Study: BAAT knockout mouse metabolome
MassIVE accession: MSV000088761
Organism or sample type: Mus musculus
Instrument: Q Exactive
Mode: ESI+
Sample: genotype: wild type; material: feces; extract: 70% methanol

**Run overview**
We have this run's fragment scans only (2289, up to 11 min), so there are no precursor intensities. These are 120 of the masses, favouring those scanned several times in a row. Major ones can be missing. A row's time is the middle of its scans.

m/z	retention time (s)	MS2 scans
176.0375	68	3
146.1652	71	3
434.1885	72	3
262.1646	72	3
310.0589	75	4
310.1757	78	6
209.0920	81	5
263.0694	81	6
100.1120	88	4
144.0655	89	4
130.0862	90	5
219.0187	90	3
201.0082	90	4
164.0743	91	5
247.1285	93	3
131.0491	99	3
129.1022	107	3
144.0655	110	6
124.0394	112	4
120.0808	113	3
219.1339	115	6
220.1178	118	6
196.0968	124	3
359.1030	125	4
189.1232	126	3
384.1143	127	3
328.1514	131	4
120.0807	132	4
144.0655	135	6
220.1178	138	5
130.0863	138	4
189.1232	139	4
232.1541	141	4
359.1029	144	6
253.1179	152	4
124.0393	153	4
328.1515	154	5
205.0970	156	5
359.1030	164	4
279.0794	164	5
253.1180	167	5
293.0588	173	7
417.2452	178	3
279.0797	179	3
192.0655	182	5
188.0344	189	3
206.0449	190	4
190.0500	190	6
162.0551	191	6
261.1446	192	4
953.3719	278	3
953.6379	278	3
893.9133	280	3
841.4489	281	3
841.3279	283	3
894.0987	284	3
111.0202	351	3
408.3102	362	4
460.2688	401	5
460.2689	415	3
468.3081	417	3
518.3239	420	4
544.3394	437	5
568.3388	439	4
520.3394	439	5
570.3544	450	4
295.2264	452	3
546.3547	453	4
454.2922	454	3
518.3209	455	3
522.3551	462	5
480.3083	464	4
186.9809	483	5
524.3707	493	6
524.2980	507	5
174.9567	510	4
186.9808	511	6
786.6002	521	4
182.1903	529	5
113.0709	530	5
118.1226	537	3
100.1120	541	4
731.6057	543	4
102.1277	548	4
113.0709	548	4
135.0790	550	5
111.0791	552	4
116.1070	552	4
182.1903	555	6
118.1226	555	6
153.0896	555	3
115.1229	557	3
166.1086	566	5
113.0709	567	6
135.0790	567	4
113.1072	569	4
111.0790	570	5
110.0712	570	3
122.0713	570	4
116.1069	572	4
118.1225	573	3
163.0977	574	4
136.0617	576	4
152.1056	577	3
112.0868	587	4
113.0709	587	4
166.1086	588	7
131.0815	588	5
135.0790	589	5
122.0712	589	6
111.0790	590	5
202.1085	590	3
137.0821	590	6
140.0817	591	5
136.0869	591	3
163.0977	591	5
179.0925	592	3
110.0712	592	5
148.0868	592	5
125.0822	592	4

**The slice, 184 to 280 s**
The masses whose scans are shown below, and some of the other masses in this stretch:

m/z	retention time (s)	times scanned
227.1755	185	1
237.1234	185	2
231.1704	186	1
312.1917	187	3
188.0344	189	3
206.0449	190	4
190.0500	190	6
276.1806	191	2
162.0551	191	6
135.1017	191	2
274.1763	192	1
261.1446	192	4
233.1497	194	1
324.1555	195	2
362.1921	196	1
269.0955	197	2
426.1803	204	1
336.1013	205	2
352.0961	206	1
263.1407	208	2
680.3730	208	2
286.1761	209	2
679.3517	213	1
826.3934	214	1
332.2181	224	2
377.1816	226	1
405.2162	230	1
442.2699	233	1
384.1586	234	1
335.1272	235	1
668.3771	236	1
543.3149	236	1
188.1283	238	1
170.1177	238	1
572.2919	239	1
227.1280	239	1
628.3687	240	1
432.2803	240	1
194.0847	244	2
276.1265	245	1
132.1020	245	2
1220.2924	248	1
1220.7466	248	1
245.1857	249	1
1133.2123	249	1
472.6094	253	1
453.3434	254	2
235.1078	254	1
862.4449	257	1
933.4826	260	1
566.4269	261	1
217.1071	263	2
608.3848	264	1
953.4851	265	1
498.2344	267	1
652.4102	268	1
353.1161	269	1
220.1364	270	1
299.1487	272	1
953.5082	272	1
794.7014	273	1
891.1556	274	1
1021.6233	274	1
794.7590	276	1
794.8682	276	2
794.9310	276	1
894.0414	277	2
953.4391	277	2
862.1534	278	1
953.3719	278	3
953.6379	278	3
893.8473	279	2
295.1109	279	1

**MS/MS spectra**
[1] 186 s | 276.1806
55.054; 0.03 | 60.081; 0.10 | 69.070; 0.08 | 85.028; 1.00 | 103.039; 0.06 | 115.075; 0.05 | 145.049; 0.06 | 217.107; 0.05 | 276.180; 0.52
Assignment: CAR 6:0;O, C13H25NO5, [M+H]+; acylcarnitine by its class-specific fragments. Only the carbons, unsaturation and extra oxygens of the chain are known.
Annotated peaks:
m/z 60.081 C3H10N+
m/z 69.070 C5H9+
m/z 85.028 C4H5O2+ (C9H21NO3 lost)
m/z 103.039 C4H7O3+ (C9H19NO2 lost)
m/z 115.075 C6H11O2+ (C7H15NO3 lost)
m/z 145.049 C6H9O4+ (C7H17NO lost)
m/z 217.107 C10H17O5+ (C3H9N lost)
m/z 276.180 precursor

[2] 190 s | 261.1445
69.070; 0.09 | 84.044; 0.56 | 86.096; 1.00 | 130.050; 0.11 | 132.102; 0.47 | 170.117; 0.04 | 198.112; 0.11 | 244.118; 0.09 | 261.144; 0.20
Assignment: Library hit: gamma-Glutamylleucine; C11H20N2O5; [M+H]+; CC(C)CC(NC(=O)CCC(N)C(=O)O)C(=O)O. No standard was run, so an isomer is possible.
Annotated peaks:
m/z 84.044 C4H6NO+ (C7H15NO4 lost)
m/z 86.096 C5H12N+ (C6H9NO5 lost)
m/z 130.050 C5H8NO3+ (C6H13NO2 lost)
m/z 132.102 C6H14NO2+ (C5H7NO3 lost)
m/z 170.117 C9H16NO2+ (C2H5NO3 lost)
m/z 198.112 C10H16NO3+ (CH5NO2 lost)
m/z 244.118 C11H18NO5+ (NH3 lost)
m/z 261.144 precursor

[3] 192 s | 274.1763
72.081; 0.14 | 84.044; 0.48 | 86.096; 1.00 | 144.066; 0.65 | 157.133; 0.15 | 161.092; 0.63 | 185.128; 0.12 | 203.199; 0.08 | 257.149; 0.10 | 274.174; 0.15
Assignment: Ion C12H24N3O4+, likely [M+H]+ of C12H23N3O4; structure open. Confidence 0.98.
Chance of each structure for C12H23N3O4 [M+H]+:
COC(=O)C(CCC(N)=O)NC(=O)C(N)CC(C)C (in silico): 0.13
CCC(C)C(N)C(=O)NC(CCC(N)=O)C(=O)OC (in silico): 0.05
none of these: 0.82
Annotated peaks:
m/z 72.081 C4H10N+
m/z 84.044 C4H6NO+ (C8H18N2O3 lost)
m/z 86.096 C5H12N+ (C7H12N2O4 lost)
m/z 144.066 C6H10NO3+ (C6H14N2O lost)
m/z 157.133 C8H17N2O+ (C4H7NO3 lost)
m/z 161.092 C6H13N2O3+ (C6H11NO lost)
m/z 185.128 C9H17N2O2+ (C3H7NO2 lost)
m/z 257.149 C12H21N2O4+ (NH3 lost)
m/z 274.174 precursor

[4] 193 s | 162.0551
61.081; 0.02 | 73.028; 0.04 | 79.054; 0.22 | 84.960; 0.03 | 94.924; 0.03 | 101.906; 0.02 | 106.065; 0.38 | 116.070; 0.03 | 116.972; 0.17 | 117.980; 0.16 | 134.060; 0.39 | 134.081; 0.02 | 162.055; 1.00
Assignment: The ion is C9H8NO2+. Confidence 0.96.
Annotated peaks:
m/z 73.028 C3H5O2+ (C6H3N lost)
m/z 79.054 C6H7+ (C3HNO2 lost)
m/z 106.065 C7H8N+ (C2O2 lost)
m/z 134.060 C8H8NO+ (CO lost)
m/z 162.055 precursor

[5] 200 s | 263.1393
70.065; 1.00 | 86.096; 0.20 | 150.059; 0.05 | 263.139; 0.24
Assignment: Tentative composition C14H19N2O3+. Confidence 0.80.
Annotated peaks:
m/z 70.065 C4H8N+ (C10H11NO3 lost)
m/z 86.096 C5H12N+ (C9H7NO3 lost)
m/z 263.139 precursor

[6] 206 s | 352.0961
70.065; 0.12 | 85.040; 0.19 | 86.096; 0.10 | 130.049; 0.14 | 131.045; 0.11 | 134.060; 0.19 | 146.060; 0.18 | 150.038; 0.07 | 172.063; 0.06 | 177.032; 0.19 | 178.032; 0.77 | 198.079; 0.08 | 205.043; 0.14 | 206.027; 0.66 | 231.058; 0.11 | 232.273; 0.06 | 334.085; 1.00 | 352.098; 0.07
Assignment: Tentative composition C15H18N3O5S+. Confidence 0.76.
Annotated peaks:
m/z 70.065 C4H8N+
m/z 85.040 C3H5N2O+
m/z 86.096 C5H12N+
m/z 130.049 C5H8NO3+
m/z 131.045 C4H7N2O3+
m/z 134.060 C8H8NO+
m/z 146.060 C9H8NO+
m/z 150.038 C8H8NS+
m/z 178.032 C9H8NOS+ (C6H10N2O4 lost)
m/z 205.043 C10H9N2OS+ (C5H9NO4 lost)
m/z 206.027 C10H8NO2S+ (C5H10N2O3 lost)
m/z 231.058 C12H11N2OS+ (C3H7NO4 lost)
m/z 334.085 C15H16N3O4S+ (H2O lost)
m/z 352.098 precursor

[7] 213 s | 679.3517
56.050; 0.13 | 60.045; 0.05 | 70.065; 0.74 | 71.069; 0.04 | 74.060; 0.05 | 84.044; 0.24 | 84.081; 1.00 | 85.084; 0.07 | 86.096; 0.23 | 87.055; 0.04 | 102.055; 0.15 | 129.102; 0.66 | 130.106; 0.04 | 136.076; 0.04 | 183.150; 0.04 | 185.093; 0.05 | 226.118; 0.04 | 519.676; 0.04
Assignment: By mass alone: 129.102 C6H13N2O+, 102.055 C4H8NO2+, 86.096 C5H12N+, 84.081 C5H10N+, 84.044 C4H6NO+, 74.060 C3H8NO+, 70.065 C4H8N+, 60.045 C2H6NO+, 56.050 C3H6N+. Often a marker: 86.096 (leucine or isoleucine immonium), 84.081 (lysine or pipecolate immonium), 84.044 (glutamate or glutamine fragment); isomers are possible. Formula: undetermined. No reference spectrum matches.

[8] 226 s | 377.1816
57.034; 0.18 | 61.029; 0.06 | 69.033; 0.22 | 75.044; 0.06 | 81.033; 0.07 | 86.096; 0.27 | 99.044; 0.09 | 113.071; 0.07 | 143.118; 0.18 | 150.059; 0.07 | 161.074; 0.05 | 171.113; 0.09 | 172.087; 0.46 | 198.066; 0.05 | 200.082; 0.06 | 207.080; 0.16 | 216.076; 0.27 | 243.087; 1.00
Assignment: Tentative composition C18H25N4O5+. Confidence 0.70.
Annotated peaks:
m/z 57.034 C3H5O+
m/z 61.029 C2H5O2+
m/z 69.033 C4H5O+
m/z 75.044 C3H7O2+
m/z 81.033 C5H5O+
m/z 86.096 C5H12N+
m/z 99.044 C5H7O2+
m/z 113.071 C5H9N2O+
m/z 143.118 C7H15N2O+
m/z 171.113 C8H15N2O2+
m/z 172.087 C10H10N3+
m/z 198.066 C11H8N3O+ (C7H17NO4 lost)
m/z 200.082 C11H10N3O+ (C7H15NO4 lost)
m/z 207.080 C15H11O+
m/z 216.076 C11H10N3O2+ (C7H15NO3 lost)
m/z 243.087 C12H11N4O2+ (C6H14O3 lost)

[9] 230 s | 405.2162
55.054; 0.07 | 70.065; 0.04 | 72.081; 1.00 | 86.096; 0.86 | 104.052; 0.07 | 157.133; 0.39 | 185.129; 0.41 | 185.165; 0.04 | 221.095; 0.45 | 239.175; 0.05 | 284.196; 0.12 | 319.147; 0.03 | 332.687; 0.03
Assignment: Ion C17H33N4O5S+, likely [M+H]+ of C17H32N4O5S; structure open. Confidence 0.99. Class: Polypeptides.
Annotated peaks:
m/z 55.054 C4H7+
m/z 72.081 C4H10N+
m/z 86.096 C5H12N+
m/z 104.052 C4H10NS+
m/z 157.133 C8H17N2O+
m/z 185.129 C9H17N2O2+
m/z 239.175 C13H23N2O2+ (C4H10N2O3S lost)
m/z 284.196 C14H26N3O3+ (C3H7NO2S lost)

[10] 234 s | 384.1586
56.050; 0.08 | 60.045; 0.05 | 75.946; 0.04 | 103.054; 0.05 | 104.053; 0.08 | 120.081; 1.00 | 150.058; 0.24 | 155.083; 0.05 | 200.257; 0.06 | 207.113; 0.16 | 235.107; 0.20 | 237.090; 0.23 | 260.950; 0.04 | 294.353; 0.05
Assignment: Likely Phe-Ser-Met, CSCCC(NC(=O)C(CO)NC(=O)C(N)Cc1ccccc1)C(=O)O or a close isomer (C17H25N3O5S, [M+H]+). Confidence 0.73. Class: Polypeptides.
Annotated peaks:
m/z 56.050 C3H6N+
m/z 60.045 C2H6NO+
m/z 103.054 C8H7+
m/z 104.053 C4H10NS+
m/z 120.081 C8H10N+
m/z 150.058 C5H12NO2S+
m/z 207.113 C11H15N2O2+ (C6H11NO3S lost)
m/z 235.107 C12H15N2O3+ (C5H11NO2S lost)

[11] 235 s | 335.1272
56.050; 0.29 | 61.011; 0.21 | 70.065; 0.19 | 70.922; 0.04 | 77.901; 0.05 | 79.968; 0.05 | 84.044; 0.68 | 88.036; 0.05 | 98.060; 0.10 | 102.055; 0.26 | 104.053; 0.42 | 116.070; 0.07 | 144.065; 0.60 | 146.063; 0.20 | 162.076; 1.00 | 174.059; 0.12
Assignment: Ion C13H23N2O6S+, likely [M+H]+ of C13H22N2O6S; structure open. Confidence 0.94.
Chance of each structure for C13H22N2O6S [M+H]+:
COC(=O)C(CCC(=O)O)NC(=O)C(CCSC)NC(C)=O (in silico): 0.20
none of these: 0.80
Annotated peaks:
m/z 56.050 C3H6N+
m/z 61.011 C2H5S+
m/z 70.065 C4H8N+
m/z 84.044 C4H6NO+
m/z 98.060 C5H8NO+
m/z 102.055 C4H8NO2+
m/z 104.053 C4H10NS+
m/z 116.070 C5H10NO2+
m/z 144.065 C6H10NO3+ (C7H13NO3S lost)
m/z 146.063 C6H12NOS+ (C7H11NO5 lost)
m/z 162.076 C6H12NO4+ (C7H11NO2S lost)
m/z 174.059 C7H12NO2S+ (C6H11NO4 lost)

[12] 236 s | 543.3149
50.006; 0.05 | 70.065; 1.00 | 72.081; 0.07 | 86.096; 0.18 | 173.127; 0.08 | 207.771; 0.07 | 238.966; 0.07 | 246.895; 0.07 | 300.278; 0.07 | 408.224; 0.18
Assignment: Ion C24H43N6O8+, likely [M+H]+ of C24H42N6O8; structure open. This scan alone may not settle the call. Confidence 0.79.
Annotated peaks:
m/z 70.065 C4H8N+
m/z 72.081 C4H10N+
m/z 86.096 C5H12N+
m/z 408.224 C19H30N5O5+ (C5H13NO3 lost)

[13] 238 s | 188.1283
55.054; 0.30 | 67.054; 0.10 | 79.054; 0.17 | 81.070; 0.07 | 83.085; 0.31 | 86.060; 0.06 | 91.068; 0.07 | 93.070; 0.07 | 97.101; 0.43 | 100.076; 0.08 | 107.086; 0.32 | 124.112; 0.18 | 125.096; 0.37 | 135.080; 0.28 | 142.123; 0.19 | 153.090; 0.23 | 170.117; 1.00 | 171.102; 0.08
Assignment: Tentatively 9-amino-9-oxononanoic acid, NC(=O)CCCCCCCC(=O)O (C9H17NO3, [M+H]+). Confidence 0.52.
Chance of each structure for C9H17NO3 [M+H]+:
9-amino-9-oxononanoic acid, NC(=O)CCCCCCCC(=O)O: 0.52
8-amino-7-oxononanoic acid, CC(N)C(=O)CCCCCC(=O)O: 0.07
8-amino-2-methyl-8-oxooctanoic acid, CC(CCCCCC(N)=O)C(=O)O: 0.05
none of these: 0.36
Annotated peaks:
m/z 55.054 C4H7+ (C5H11NO3 lost)
m/z 67.054 C5H7+ (C4H11NO3 lost)
m/z 79.054 C6H7+
m/z 81.070 C6H9+ (C3H9NO3 lost)
m/z 83.085 C6H11+ (C3H7NO3 lost)
m/z 86.060 C4H8NO+ (C5H10O2 lost)
m/z 93.070 C7H9+
m/z 97.101 C7H13+ (C2H5NO3 lost)
m/z 100.076 C5H10NO+ (C4H8O2 lost)
m/z 107.086 C8H11+
m/z 124.112 C8H14N+ (CH2O2 + H2O lost)
m/z 125.096 C8H13O+ (CH5NO2 lost)
m/z 135.080 C9H11O+ (2 H2O + NH3 lost)
m/z 142.123 C8H16NO+ (CH2O2 lost)
m/z 153.090 C9H13O2+ (H2O + NH3 lost)
m/z 170.117 C9H16NO2+ (H2O lost)
m/z 171.102 C9H15O3+ (NH3 lost)

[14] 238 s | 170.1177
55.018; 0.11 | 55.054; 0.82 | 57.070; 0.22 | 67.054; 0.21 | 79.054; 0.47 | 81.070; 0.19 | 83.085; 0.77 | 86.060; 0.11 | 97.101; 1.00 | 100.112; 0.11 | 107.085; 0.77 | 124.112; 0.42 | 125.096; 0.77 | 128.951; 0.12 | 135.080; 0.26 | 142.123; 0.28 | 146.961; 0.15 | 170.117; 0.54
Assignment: Elutes with scan 13, and the two masses fit one molecule, C9H17NO3, as [M+H]+ there and [M+H-H2O]+ here. So this ion is probably C9H16NO2+.
Annotated peaks:
m/z 55.018 C3H3O+ (C6H13NO lost)
m/z 55.054 C4H7+ (C5H9NO2 lost)
m/z 57.070 C4H9+ (C5H7NO2 lost)
m/z 67.054 C5H7+ (C4H9NO2 lost)
m/z 79.054 C6H7+ (C3H9NO2 lost)
m/z 81.070 C6H9+ (C3H7NO2 lost)
m/z 83.085 C6H11+ (C3H5NO2 lost)
m/z 86.060 C4H8NO+ (C5H8O lost)
m/z 97.101 C7H13+ (C2H3NO2 lost)
m/z 100.112 C6H14N+ (C3H2O2 lost)
m/z 107.085 C8H11+ (CH5NO2 lost)
m/z 124.112 C8H14N+ (CH2O2 lost)
m/z 125.096 C8H13O+ (CH3NO lost)
m/z 135.080 C9H11O+ (H2O + NH3 lost)
m/z 142.123 C8H16NO+ (CO lost)
m/z 170.117 precursor

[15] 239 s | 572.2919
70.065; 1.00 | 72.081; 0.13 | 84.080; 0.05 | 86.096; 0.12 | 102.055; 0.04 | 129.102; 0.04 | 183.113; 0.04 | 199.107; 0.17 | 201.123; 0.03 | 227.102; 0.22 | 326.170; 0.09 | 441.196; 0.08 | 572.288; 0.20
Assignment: Ion C25H42N5O10+, likely [M+H]+ of C25H41N5O10; structure open. Confidence 0.99.
Annotated peaks:
m/z 70.065 C4H8N+
m/z 72.081 C4H10N+
m/z 84.080 C5H10N+
m/z 86.096 C5H12N+
m/z 199.107 C9H15N2O3+
m/z 227.102 C10H15N2O4+
m/z 326.170 C15H24N3O5+
m/z 572.288 precursor

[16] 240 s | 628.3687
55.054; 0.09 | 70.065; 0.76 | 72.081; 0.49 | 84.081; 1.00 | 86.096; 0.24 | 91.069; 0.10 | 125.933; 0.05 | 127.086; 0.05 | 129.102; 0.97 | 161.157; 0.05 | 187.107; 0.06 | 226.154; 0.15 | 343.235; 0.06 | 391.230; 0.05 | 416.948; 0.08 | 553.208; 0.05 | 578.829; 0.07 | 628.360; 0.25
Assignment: By mass alone: 129.102 C6H13N2O+, 127.086 C6H11N2O+, 86.096 C5H12N+, 84.081 C5H10N+, 72.081 C4H10N+, 70.065 C4H8N+, 55.054 C4H7+. Often a marker: 86.096 (leucine or isoleucine immonium), 84.081 (lysine or pipecolate immonium), 70.065 (proline immonium); isomers are possible. Formula: undetermined. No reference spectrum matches.

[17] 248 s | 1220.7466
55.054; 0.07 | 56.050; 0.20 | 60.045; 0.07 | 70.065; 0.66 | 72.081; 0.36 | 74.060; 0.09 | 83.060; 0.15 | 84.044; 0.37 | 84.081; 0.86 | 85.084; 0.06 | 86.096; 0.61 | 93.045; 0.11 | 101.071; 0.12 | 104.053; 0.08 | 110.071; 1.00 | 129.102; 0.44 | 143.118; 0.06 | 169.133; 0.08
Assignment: By mass alone: 169.133 C9H17N2O+, 143.118 C7H15N2O+, 129.102 C6H13N2O+, 110.071 C5H8N3+, 101.071 C4H9N2O+, 93.045 C5H5N2+, 86.096 C5H12N+, 84.081 C5H10N+, 84.044 C4H6NO+, 83.060 C4H7N2+, 74.060 C3H8NO+, 72.081 C4H10N+, 70.065 C4H8N+, 60.045 C2H6NO+, 56.050 C3H6N+, 55.054 C4H7+. Often a marker: 110.071 (histidine immonium), 86.096 (leucine or isoleucine immonium), 84.081 (lysine or pipecolate immonium); isomers are possible. Formula: undetermined. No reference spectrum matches.

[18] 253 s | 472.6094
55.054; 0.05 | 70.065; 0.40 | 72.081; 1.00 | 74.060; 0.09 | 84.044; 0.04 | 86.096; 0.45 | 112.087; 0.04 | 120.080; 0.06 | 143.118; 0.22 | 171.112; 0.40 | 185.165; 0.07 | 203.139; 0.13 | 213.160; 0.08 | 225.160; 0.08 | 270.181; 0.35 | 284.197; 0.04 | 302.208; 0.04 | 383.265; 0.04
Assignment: By mass alone: 171.112 C8H15N2O2+, 143.118 C7H15N2O+, 120.080 C8H10N+, 86.096 C5H12N+, 74.060 C3H8NO+, 72.081 C4H10N+, 70.065 C4H8N+, 55.054 C4H7+. Often a marker: 86.096 (leucine or isoleucine immonium), 70.065 (proline immonium); isomers are possible. Formula: undetermined. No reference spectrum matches.

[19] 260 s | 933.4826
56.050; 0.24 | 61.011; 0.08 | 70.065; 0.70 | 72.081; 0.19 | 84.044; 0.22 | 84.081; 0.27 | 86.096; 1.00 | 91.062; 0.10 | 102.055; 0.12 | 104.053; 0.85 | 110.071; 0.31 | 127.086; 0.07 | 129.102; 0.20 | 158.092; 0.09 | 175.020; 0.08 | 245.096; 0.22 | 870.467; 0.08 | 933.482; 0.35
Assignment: The ion is C46H65N10O11+. This ion alone may not settle the call. Confidence 0.91.
Annotated peaks:
m/z 56.050 C3H6N+
m/z 70.065 C4H8N+
m/z 72.081 C4H10N+
m/z 84.044 C4H6NO+
m/z 84.081 C5H10N+
m/z 86.096 C5H12N+
m/z 102.055 C4H8NO2+
m/z 110.071 C5H8N3+
m/z 127.086 C6H11N2O+
m/z 129.102 C6H13N2O+
m/z 158.092 C6H12N3O2+
m/z 933.482 precursor

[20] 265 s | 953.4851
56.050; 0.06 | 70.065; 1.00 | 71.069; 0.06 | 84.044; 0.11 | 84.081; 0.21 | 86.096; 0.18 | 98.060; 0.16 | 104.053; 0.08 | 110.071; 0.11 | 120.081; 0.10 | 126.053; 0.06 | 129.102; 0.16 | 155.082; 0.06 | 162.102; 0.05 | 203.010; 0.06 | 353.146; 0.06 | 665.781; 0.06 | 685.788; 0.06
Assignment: By mass alone: 162.102 C9H12N3+, 129.102 C6H13N2O+, 120.081 C8H10N+, 110.071 C5H8N3+, 98.060 C5H8NO+, 86.096 C5H12N+, 84.081 C5H10N+, 84.044 C4H6NO+, 70.065 C4H8N+, 56.050 C3H6N+. Often a marker: 86.096 (leucine or isoleucine immonium), 84.081 (lysine or pipecolate immonium), 70.065 (proline immonium); isomers are possible. Formula: undetermined. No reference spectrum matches.

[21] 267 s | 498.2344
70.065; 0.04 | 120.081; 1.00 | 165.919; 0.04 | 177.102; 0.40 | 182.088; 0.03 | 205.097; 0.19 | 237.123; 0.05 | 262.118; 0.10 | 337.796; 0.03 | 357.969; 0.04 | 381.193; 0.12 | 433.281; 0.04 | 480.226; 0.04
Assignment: Level 3: related to the [M+H]+ ion of PheGlyGlyPhe, NC(Cc1ccccc1)C(=O)NCC(=O)NCC(=O)NC(Cc1ccccc1)C(=O)O, with +C3H5NO (+71.0371 Da). Likely C25H31N5O6, observed as [M+H]+. Treat the relationship as a lead only.
Annotated peaks:
m/z 120.081 C8H10N+
m/z 177.102 C10H13N2O+
m/z 205.097 C11H13N2O2+
m/z 237.123 C12H17N2O3+
m/z 262.118 C13H16N3O3+
m/z 381.193 C21H25N4O3+ (C4H7NO3 lost)

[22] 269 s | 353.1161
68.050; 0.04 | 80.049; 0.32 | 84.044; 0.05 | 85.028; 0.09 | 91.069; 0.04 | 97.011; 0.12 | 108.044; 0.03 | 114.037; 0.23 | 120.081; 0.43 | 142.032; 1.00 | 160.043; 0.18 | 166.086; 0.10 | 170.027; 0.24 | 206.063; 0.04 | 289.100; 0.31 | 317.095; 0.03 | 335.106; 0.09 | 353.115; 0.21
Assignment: The ion is C16H21N2O5S+. Confidence 0.95. Class: Carboxylic acids and derivatives.
Chance of each structure for C16H22N2O6S [M+H-H2O]+:
O=C(O)CCC(O)NC(CS)C(=O)NC(Cc1ccccc1)C(=O)O (in silico): 0.13
none of these: 0.87
Annotated peaks:
m/z 80.049 C5H6N+
m/z 84.044 C4H6NO+
m/z 85.028 C4H5O2+
m/z 97.011 C5H5S+
m/z 114.037 C5H8NS+
m/z 120.081 C8H10N+
m/z 142.032 C6H8NOS+
m/z 160.043 C6H10NO2S+ (C10H11NO3 lost)
m/z 166.086 C9H12NO2+ (C7H9NO3S lost)
m/z 170.027 C7H8NO2S+ (C9H13NO3 lost)
m/z 289.100 C15H17N2O2S+ (CH2O2 + H2O lost)
m/z 335.106 C16H19N2O4S+ (H2O lost)
m/z 353.115 precursor

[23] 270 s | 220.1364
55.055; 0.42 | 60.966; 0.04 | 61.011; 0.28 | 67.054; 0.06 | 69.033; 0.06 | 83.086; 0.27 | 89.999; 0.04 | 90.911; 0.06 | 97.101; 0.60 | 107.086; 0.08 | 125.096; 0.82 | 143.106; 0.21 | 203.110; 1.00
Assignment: The ion is C10H22NO2S+. Confidence 0.96.
Annotated peaks:
m/z 55.055 C4H7+ (C6H15NO2S lost)
m/z 61.011 C2H5S+ (C8H17NO2 lost)
m/z 67.054 C5H7+
m/z 69.033 C4H5O+
m/z 83.086 C6H11+ (C4H11NO2S lost)
m/z 97.101 C7H13+ (C3H9NO2S lost)
m/z 107.086 C8H11+
m/z 125.096 C8H13O+
m/z 143.106 C8H15O2+ (C2H7NS lost)
m/z 203.110 C10H19O2S+ (NH3 lost)

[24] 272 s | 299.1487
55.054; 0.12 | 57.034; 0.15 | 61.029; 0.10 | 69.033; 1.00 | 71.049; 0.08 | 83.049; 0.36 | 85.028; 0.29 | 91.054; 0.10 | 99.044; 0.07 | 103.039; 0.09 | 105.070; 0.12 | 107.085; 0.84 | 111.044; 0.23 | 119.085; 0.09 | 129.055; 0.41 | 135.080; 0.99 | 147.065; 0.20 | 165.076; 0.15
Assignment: Ion C15H23O6+, likely [M+H]+ of C15H22O6; structure open. Confidence 0.98.
Chance of each structure for C15H22O6 [M+H]+:
Cc1ccc(C2OCC(O)C(C(O)C(O)CO)O2)cc1C: 0.14
Cc1ccc(C2OC(CO)C(O)C(C(O)CO)O2)cc1C: 0.11
Cc1ccc(C2OCC(O)C(C(O)C(O)CO)O2)c(C)c1: 0.05
none of these: 0.70
Annotated peaks:
m/z 55.054 C4H7+
m/z 57.034 C3H5O+
m/z 61.029 C2H5O2+
m/z 69.033 C4H5O+
m/z 71.049 C4H7O+
m/z 83.049 C5H7O+
m/z 85.028 C4H5O2+
m/z 91.054 C7H7+
m/z 99.044 C5H7O2+
m/z 103.039 C4H7O3+ (C11H16O3 lost)
m/z 105.070 C8H9+ (C7H14O6 lost)
m/z 107.085 C8H11+ (C7H12O6 lost)
m/z 111.044 C6H7O2+ (C9H16O4 lost)
m/z 119.085 C9H11+ (C6H12O6 lost)
m/z 129.055 C6H9O3+ (C9H14O3 lost)
m/z 135.080 C9H11O+ (C6H12O5 lost)
m/z 147.065 C6H11O4+ (C9H12O2 lost)
m/z 165.076 C6H13O5+ (C9H10O lost)

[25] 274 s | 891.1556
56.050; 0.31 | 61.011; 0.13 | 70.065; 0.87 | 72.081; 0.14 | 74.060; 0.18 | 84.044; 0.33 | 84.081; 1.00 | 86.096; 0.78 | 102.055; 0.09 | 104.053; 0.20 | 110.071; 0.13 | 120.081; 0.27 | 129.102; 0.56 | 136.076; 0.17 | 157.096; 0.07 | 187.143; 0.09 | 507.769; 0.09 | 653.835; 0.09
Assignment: By mass alone: 136.076 C8H10NO+, 129.102 C6H13N2O+, 120.081 C8H10N+, 110.071 C5H8N3+, 102.055 C4H8NO2+, 86.096 C5H12N+, 84.081 C5H10N+, 84.044 C4H6NO+, 74.060 C3H8NO+, 72.081 C4H10N+, 70.065 C4H8N+, 56.050 C3H6N+. Often a marker: 136.076 (tyrosine immonium), 120.081 (phenylalanine immonium), 86.096 (leucine or isoleucine immonium); isomers are possible. Formula: undetermined. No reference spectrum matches.

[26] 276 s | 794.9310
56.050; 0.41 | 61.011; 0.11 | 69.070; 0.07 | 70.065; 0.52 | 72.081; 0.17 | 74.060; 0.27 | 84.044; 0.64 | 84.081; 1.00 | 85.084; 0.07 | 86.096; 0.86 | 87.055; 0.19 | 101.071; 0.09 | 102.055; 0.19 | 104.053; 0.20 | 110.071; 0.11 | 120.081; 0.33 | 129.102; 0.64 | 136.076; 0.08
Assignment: By mass alone: 136.076 C8H10NO+, 129.102 C6H13N2O+, 120.081 C8H10N+, 110.071 C5H8N3+, 102.055 C4H8NO2+, 101.071 C4H9N2O+, 87.055 C3H7N2O+, 86.096 C5H12N+, 84.081 C5H10N+, 84.044 C4H6NO+, 74.060 C3H8NO+, 72.081 C4H10N+, 70.065 C4H8N+, 69.070 C5H9+, 56.050 C3H6N+. Often a marker: 120.081 (phenylalanine immonium), 86.096 (leucine or isoleucine immonium), 84.081 (lysine or pipecolate immonium); isomers are possible. Formula: undetermined. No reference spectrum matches.

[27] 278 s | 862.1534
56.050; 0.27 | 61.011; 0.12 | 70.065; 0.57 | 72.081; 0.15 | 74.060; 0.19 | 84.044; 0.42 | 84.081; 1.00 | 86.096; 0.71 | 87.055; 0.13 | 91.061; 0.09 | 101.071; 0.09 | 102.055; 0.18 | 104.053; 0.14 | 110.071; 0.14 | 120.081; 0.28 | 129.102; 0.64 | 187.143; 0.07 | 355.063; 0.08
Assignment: By mass alone: 129.102 C6H13N2O+, 120.081 C8H10N+, 110.071 C5H8N3+, 102.055 C4H8NO2+, 101.071 C4H9N2O+, 87.055 C3H7N2O+, 86.096 C5H12N+, 84.081 C5H10N+, 84.044 C4H6NO+, 74.060 C3H8NO+, 72.081 C4H10N+, 70.065 C4H8N+, 56.050 C3H6N+. Often a marker: 120.081 (phenylalanine immonium), 86.096 (leucine or isoleucine immonium), 84.081 (lysine or pipecolate immonium); isomers are possible. Formula: undetermined. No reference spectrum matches.

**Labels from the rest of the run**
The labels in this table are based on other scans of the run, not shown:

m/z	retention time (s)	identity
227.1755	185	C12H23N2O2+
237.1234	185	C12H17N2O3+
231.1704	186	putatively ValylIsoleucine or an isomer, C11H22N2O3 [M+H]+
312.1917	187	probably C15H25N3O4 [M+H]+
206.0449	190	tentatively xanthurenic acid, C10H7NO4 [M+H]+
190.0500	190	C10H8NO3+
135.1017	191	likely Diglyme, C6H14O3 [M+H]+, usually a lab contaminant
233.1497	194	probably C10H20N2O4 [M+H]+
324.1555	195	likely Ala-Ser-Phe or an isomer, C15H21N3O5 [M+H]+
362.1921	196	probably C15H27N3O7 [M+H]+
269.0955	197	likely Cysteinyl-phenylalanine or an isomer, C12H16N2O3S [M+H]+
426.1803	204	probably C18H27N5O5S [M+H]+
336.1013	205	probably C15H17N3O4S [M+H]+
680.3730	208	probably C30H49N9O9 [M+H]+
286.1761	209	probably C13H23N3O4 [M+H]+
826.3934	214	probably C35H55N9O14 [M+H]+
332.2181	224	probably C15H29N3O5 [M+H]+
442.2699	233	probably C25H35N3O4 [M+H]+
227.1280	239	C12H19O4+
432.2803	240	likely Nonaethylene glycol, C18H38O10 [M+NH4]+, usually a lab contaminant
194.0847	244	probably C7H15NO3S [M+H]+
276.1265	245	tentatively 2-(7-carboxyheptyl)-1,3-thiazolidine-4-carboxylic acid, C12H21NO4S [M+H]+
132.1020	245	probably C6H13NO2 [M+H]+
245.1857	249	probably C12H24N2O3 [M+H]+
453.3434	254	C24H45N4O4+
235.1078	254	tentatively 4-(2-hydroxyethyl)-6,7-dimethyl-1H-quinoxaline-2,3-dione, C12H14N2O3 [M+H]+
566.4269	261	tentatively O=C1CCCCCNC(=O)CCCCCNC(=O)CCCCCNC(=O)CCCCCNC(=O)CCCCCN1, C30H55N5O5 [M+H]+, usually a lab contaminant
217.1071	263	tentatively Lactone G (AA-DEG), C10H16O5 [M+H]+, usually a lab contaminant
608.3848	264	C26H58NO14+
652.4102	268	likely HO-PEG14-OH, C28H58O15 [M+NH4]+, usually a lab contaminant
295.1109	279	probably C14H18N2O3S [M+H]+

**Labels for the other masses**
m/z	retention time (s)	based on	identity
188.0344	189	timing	probably [M+H-H2O]+ of the molecule that gives 206.0449 (tentatively xanthurenic acid)
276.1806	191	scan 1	CAR 6:0;O, C13H25NO5 [M+H]+
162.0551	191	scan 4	C9H8NO2+
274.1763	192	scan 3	probably C12H23N3O4 [M+H]+
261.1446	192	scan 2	putatively gamma-Glutamylleucine or an isomer, C11H20N2O5 [M+H]+
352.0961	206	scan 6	tentatively C15H18N3O5S+
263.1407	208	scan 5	tentatively C14H19N2O3+
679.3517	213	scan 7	not assigned
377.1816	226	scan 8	tentatively C18H25N4O5+
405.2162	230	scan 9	probably C17H32N4O5S [M+H]+
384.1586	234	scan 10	likely Phe-Ser-Met or an isomer, C17H25N3O5S [M+H]+
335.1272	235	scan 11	probably C13H22N2O6S [M+H]+
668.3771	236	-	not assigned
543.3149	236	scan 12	probably C24H42N6O8 [M+H]+
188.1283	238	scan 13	tentatively 9-amino-9-oxononanoic acid, C9H17NO3 [M+H]+
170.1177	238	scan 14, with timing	probably [M+H-H2O]+ of the molecule that gives 188.1283 (tentatively 9-amino-9-oxononanoic acid)
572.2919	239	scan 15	probably C25H41N5O10 [M+H]+
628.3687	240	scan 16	not assigned
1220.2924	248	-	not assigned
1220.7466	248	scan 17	not assigned
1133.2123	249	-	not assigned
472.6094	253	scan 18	not assigned
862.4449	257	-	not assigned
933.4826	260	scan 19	probably C46H65N10O11+
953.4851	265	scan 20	not assigned
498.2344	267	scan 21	probably C25H31N5O6 [M+H]+
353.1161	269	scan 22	C16H21N2O5S+
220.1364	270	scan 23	C10H22NO2S+
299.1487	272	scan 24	probably C15H22O6 [M+H]+
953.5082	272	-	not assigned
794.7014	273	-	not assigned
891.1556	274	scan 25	not assigned
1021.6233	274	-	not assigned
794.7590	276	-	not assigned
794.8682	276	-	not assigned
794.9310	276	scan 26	not assigned
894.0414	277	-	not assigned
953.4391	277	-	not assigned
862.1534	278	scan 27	not assigned
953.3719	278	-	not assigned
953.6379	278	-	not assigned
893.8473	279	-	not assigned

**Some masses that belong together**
- At 190 s, 2 masses probably come from one molecule, tentatively xanthurenic acid (C10H7NO4): 206.0449 [M+H]+ and 188.0344 [M+H-H2O]+.
- At 238 s, 2 masses probably come from one molecule, tentatively 9-amino-9-oxononanoic acid (C9H17NO3): 188.1283 [M+H]+ and 170.1177 [M+H-H2O]+.